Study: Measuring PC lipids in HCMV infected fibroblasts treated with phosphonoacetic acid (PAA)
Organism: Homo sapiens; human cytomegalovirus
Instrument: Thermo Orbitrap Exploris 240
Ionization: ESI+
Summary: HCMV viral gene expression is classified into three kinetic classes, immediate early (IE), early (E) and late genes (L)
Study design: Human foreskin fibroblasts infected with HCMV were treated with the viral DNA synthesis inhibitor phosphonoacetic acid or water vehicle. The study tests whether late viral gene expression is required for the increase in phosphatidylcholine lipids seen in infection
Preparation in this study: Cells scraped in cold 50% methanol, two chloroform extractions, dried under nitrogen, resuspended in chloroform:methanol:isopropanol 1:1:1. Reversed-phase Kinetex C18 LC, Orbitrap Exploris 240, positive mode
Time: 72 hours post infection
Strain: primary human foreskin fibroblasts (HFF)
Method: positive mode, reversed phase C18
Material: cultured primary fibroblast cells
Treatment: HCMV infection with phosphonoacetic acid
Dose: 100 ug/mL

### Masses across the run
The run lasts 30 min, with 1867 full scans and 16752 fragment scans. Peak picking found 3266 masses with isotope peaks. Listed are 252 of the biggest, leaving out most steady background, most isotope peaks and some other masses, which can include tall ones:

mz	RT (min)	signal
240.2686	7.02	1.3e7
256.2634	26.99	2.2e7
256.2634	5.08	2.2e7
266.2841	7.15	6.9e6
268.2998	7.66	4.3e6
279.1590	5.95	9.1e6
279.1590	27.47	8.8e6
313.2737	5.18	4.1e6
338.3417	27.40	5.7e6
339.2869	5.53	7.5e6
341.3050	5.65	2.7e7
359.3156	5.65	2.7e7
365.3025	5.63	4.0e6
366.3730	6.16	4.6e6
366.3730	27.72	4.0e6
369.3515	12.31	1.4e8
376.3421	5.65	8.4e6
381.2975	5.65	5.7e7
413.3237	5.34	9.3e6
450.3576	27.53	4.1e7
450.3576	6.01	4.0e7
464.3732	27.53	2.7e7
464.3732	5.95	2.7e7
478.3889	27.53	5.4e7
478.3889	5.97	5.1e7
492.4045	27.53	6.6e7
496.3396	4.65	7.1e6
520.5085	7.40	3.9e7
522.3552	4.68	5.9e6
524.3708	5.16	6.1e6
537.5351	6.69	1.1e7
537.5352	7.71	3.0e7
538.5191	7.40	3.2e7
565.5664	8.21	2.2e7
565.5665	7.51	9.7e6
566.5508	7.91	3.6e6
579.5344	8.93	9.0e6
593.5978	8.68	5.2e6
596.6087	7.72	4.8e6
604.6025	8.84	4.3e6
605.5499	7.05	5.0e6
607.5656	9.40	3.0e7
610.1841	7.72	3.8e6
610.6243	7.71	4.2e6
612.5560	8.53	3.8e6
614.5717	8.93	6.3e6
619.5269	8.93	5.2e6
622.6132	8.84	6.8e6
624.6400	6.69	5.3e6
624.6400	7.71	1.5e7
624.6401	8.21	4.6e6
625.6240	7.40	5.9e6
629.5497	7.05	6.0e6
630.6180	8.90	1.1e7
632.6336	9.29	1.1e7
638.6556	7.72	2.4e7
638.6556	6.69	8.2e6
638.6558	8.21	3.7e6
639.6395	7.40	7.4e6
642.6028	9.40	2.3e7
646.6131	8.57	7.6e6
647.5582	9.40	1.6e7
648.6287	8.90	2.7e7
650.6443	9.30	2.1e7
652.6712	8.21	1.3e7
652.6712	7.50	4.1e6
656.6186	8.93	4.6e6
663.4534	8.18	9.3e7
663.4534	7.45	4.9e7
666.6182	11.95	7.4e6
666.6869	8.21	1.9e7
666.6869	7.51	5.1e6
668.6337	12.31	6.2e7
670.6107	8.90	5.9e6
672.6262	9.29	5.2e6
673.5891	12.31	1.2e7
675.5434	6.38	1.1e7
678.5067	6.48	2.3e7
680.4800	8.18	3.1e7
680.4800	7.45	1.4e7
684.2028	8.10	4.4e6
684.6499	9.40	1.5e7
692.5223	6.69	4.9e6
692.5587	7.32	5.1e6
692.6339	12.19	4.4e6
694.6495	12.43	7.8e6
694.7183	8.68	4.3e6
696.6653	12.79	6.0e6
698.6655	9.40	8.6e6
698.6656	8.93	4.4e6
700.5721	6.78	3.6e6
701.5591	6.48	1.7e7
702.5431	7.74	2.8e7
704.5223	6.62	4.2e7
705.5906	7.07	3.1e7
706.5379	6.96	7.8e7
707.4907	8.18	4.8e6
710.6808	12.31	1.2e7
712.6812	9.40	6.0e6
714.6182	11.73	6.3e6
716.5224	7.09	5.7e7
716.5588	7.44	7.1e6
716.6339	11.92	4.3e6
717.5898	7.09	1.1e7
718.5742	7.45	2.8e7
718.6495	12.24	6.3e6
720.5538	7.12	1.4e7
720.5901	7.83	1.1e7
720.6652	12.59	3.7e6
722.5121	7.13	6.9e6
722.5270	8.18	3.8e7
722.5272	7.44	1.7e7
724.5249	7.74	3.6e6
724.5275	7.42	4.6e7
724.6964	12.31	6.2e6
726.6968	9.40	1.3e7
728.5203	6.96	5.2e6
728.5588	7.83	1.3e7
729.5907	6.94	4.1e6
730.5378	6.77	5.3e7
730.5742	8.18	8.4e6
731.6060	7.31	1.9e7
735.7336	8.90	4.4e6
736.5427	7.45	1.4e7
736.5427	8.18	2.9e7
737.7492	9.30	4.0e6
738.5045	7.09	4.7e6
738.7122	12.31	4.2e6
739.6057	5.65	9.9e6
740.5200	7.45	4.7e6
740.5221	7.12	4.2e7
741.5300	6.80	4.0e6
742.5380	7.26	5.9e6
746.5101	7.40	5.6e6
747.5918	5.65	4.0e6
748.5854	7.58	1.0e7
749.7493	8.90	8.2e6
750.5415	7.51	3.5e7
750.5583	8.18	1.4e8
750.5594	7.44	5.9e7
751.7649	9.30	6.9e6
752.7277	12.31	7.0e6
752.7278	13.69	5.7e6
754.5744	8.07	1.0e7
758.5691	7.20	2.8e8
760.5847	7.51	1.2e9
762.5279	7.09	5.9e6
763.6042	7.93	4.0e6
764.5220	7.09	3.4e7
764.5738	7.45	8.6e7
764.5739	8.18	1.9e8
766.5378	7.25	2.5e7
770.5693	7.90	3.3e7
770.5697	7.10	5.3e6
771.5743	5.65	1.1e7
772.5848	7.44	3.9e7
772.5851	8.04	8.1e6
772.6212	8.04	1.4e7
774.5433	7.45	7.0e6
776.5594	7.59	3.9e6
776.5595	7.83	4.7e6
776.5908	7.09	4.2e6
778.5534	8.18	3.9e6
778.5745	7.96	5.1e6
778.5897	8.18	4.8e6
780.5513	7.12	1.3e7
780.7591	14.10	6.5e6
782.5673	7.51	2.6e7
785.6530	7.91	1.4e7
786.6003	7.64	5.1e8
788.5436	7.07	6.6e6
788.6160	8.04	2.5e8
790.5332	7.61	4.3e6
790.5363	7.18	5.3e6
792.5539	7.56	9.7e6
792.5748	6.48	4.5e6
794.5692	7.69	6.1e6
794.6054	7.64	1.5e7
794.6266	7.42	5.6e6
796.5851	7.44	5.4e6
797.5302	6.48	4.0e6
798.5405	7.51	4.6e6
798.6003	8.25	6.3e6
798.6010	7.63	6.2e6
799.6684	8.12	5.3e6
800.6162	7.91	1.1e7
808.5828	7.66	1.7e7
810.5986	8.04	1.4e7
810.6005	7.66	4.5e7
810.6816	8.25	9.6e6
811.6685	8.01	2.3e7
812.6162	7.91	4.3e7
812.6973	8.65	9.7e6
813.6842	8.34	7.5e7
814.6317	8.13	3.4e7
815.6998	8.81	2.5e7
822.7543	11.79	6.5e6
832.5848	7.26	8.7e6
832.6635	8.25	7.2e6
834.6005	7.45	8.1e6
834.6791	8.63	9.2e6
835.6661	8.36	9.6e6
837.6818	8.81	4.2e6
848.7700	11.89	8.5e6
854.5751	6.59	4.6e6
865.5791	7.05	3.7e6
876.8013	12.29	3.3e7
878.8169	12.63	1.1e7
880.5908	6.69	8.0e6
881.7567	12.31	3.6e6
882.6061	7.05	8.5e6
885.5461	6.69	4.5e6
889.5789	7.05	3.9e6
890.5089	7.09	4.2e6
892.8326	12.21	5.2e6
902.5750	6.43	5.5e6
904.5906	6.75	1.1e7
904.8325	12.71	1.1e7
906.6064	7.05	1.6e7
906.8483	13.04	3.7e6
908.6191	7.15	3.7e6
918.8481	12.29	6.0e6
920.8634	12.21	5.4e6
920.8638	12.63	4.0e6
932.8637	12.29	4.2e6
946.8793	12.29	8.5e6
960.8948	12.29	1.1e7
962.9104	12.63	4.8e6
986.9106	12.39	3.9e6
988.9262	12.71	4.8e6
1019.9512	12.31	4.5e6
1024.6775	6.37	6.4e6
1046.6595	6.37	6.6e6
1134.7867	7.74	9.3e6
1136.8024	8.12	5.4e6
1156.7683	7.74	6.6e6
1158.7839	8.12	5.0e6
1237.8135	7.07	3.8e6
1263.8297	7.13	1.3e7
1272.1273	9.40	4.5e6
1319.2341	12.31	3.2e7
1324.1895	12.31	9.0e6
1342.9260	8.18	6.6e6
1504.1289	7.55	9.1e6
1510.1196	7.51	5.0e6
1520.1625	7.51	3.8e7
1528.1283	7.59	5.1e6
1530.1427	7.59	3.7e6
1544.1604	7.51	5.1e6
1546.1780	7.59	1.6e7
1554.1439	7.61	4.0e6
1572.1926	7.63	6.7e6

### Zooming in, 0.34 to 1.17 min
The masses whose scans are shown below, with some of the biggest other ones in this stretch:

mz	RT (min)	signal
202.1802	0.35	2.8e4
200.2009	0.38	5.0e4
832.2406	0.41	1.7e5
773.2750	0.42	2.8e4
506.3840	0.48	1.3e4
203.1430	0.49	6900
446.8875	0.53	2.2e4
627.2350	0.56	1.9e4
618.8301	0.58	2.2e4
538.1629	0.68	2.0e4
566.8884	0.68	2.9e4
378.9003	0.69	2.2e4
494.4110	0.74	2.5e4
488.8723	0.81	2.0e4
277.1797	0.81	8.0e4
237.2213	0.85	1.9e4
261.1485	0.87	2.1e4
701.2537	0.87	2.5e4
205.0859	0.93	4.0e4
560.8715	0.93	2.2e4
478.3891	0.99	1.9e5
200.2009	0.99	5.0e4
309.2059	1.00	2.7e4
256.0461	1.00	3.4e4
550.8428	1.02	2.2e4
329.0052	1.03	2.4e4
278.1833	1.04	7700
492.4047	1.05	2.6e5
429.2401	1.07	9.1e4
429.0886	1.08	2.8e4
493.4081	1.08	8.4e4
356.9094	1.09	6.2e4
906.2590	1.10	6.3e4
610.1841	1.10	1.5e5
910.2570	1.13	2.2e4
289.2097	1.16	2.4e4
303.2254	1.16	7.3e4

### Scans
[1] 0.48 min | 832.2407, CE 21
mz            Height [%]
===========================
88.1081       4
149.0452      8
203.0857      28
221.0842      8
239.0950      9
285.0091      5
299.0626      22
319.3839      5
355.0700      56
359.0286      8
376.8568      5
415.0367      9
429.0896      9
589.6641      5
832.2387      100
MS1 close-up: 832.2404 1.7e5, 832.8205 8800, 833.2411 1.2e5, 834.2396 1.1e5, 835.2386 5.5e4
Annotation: Likely siloxane background ion.

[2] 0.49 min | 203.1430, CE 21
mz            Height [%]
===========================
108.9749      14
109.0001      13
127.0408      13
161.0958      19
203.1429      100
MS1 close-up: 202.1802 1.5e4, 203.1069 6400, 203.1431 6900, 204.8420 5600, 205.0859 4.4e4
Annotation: Best ion formula, uncertain: C14H19O+.

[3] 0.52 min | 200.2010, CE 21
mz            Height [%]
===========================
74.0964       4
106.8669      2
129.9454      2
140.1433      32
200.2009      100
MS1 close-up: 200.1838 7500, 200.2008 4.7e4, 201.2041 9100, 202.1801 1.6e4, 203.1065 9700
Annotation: The ion is C12H26NO+.
Peaks:
  74.0964 C4H12N+
  140.1433 C9H18N+ (C3H8O lost)
  200.2009 C12H26NO+ precursor

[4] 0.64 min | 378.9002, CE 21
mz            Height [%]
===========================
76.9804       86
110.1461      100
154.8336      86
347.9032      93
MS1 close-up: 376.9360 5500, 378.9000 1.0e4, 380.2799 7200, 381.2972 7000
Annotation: Likely inorganic or metal-containing ion.

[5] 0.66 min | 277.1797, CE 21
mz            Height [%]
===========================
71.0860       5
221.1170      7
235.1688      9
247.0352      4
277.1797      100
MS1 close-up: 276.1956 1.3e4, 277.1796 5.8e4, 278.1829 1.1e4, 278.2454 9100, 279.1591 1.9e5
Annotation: The ion is C17H25O3+.
Peaks:
  71.0860 C5H11+
  221.1170 C13H17O3+ (C4H8 lost)
  235.1688 C15H23O2+ (C2H2O lost)
  277.1797 C17H25O3+ precursor

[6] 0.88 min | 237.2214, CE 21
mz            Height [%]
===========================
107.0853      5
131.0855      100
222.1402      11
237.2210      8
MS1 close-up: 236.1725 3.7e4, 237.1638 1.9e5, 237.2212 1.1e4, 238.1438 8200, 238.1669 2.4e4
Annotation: Formula: undetermined. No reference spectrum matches. The spectrum may be mixed.

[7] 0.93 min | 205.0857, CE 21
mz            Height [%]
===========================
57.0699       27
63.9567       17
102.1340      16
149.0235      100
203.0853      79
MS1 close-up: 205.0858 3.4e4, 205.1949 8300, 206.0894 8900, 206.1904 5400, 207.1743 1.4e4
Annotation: The ion is C12H13O3+.
Peaks:
  57.0699 C4H9+
  149.0235 C8H5O3+ (C4H8 lost)

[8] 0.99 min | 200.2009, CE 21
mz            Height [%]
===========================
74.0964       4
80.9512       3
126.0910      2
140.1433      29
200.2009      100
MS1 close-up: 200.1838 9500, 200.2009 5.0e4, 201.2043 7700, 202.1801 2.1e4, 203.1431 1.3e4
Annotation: The ion is C12H26NO+.
Peaks:
  74.0964 C4H12N+
  140.1433 C9H18N+ (C3H8O lost)
  200.2009 C12H26NO+ precursor

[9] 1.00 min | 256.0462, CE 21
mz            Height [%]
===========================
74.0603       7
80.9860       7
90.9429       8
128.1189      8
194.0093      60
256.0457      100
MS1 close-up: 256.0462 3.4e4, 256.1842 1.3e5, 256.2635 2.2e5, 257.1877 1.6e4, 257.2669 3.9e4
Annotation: Formula candidates: C11H14NO2S2+, score 0.22. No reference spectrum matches. The spectrum may be mixed.

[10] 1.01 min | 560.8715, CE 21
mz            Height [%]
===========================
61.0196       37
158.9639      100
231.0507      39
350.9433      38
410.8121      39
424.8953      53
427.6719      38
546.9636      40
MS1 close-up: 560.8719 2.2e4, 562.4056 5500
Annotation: Likely inorganic or metal-containing ion.

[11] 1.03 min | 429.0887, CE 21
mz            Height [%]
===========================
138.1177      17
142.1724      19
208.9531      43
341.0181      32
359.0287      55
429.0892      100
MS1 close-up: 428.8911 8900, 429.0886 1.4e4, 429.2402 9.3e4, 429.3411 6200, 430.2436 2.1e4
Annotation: Likely siloxane background ion. A better scan would help confirm this. The spectrum may be mixed.

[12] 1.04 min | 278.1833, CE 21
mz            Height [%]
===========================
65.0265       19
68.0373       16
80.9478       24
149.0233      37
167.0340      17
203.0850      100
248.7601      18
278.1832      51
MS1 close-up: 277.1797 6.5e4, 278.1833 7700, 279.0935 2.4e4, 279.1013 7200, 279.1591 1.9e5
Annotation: Best ion formula, uncertain: C17H25O3+. The selected precursor is its M+1 isotope peak.

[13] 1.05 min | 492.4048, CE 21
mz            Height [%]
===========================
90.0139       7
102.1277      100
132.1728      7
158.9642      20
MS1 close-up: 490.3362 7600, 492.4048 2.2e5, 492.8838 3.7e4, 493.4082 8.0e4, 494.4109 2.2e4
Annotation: Tentatively CCCCCCNC(=O)CCC(C)C1CCC2C3C(O)CC4CC(O)CCC4(C)C3CC(O)C12C or a related isomer (C30H53NO4, [M+H]+). A better scan would help confirm this.
Structure candidates for C30H53NO4 [M+H]+, most likely first:
  CCCCCCNC(=O)CCC(C)C1CCC2C3C(O)CC4CC(O)CCC4(C)C3CC(O)C12C (0.36)
  CCCCCCNC(=O)CCC(C)C1CCC2C3C(O)C(O)C4CC(O)CCC4(C)C3CCC12C (in silico) (0.05)
  not listed (0.59)
Peaks:
  102.1277 C6H16N+

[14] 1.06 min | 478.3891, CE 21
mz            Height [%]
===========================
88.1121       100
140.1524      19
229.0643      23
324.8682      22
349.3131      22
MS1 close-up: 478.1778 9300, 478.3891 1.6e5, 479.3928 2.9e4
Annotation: Best ion formula, uncertain: C29H52NO4+. Class: Steroids and steroid derivatives.
Peaks:
  88.1121 C5H14N+

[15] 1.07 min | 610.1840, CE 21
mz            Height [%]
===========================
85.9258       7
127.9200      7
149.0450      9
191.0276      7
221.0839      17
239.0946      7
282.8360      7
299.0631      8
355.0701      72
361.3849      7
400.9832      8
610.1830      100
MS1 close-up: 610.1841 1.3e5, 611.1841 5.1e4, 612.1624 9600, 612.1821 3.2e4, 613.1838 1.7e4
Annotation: Likely siloxane background ion. A better scan would help confirm this.

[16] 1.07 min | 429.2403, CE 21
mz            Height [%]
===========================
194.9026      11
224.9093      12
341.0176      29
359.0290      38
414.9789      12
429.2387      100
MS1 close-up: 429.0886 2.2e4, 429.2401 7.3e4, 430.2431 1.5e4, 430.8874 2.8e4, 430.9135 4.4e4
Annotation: Likely siloxane background ion. A better scan would help confirm this.

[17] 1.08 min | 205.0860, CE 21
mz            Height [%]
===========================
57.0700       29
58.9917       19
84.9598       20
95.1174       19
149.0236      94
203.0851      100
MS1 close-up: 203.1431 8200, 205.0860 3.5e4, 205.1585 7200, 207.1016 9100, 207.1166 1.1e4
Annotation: Best ion formula, uncertain: C12H13O3+.

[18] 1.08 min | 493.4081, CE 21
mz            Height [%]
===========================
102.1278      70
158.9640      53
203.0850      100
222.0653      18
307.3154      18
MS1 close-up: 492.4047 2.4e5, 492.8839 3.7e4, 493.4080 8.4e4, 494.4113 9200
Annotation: Best ion formula, uncertain: C30H54NO4+. The selected precursor is its M+1 isotope peak.

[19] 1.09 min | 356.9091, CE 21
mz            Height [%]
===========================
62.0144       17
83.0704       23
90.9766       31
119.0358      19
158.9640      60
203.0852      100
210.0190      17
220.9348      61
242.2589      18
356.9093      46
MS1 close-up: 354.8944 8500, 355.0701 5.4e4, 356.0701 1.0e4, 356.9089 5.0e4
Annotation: Likely inorganic or metal-containing ion.

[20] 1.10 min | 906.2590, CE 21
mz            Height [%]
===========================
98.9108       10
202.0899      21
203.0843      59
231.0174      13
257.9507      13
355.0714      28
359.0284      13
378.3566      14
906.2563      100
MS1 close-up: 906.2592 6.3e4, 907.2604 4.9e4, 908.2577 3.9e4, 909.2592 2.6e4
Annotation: Likely siloxane background ion. A better scan would help confirm this.

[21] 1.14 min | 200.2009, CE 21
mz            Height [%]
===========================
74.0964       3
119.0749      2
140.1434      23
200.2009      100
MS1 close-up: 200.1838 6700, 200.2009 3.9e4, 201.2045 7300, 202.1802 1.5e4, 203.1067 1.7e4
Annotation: The ion is C12H26NO+.
Peaks:
  74.0964 C4H12N+
  140.1434 C9H18N+ (C3H8O lost)
  200.2009 C12H26NO+ precursor

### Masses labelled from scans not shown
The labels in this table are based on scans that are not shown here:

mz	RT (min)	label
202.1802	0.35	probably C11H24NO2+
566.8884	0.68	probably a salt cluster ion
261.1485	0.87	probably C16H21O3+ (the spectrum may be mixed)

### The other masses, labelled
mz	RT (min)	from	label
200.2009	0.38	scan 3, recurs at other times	C12H26NO+ (perhaps background, or a peak's tail)
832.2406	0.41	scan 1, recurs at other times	probably a siloxane background ion (perhaps background, or a peak's tail)
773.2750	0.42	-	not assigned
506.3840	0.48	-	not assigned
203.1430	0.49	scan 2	tentatively C14H19O+
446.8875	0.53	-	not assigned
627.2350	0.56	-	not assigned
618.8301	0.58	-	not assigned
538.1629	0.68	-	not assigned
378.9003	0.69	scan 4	probably an inorganic or metal-containing ion
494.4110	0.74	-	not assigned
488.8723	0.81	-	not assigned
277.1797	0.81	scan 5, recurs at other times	C17H25O3+ (perhaps background, or a peak's tail)
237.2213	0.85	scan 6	not assigned
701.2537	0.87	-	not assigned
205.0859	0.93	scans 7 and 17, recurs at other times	C12H13O3+ (perhaps background, or a peak's tail)
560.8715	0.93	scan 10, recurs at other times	probably an inorganic or metal-containing ion (perhaps background, or a peak's tail)
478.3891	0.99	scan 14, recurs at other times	tentatively C29H52NO4+ (perhaps background, or a peak's tail)
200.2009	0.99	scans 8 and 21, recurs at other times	C12H26NO+ (perhaps background, or a peak's tail)
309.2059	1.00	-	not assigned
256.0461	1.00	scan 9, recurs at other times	not assigned (perhaps background, or a peak's tail)
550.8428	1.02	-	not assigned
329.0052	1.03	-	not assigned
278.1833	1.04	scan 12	perhaps an isotope peak of C17H25O3+
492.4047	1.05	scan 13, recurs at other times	tentatively CCCCCCNC(=O)CCC(C)C1CCC2C3C(O)CC4CC(O)CCC4(C)C3CC(O)C12C or an isomer, C30H53NO4 [M+H]+ (perhaps background, or a peak's tail)
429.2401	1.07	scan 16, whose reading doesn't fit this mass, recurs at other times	not assigned (perhaps background, or a peak's tail)
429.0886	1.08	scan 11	probably a siloxane background ion
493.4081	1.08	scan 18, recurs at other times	perhaps an isotope peak of C30H54NO4+ (perhaps background, or a peak's tail)
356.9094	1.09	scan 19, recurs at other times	probably an inorganic or metal-containing ion (perhaps background, or a peak's tail)
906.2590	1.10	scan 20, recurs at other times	probably a siloxane background ion (perhaps background, or a peak's tail)
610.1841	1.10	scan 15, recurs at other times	probably a siloxane background ion (perhaps background, or a peak's tail)
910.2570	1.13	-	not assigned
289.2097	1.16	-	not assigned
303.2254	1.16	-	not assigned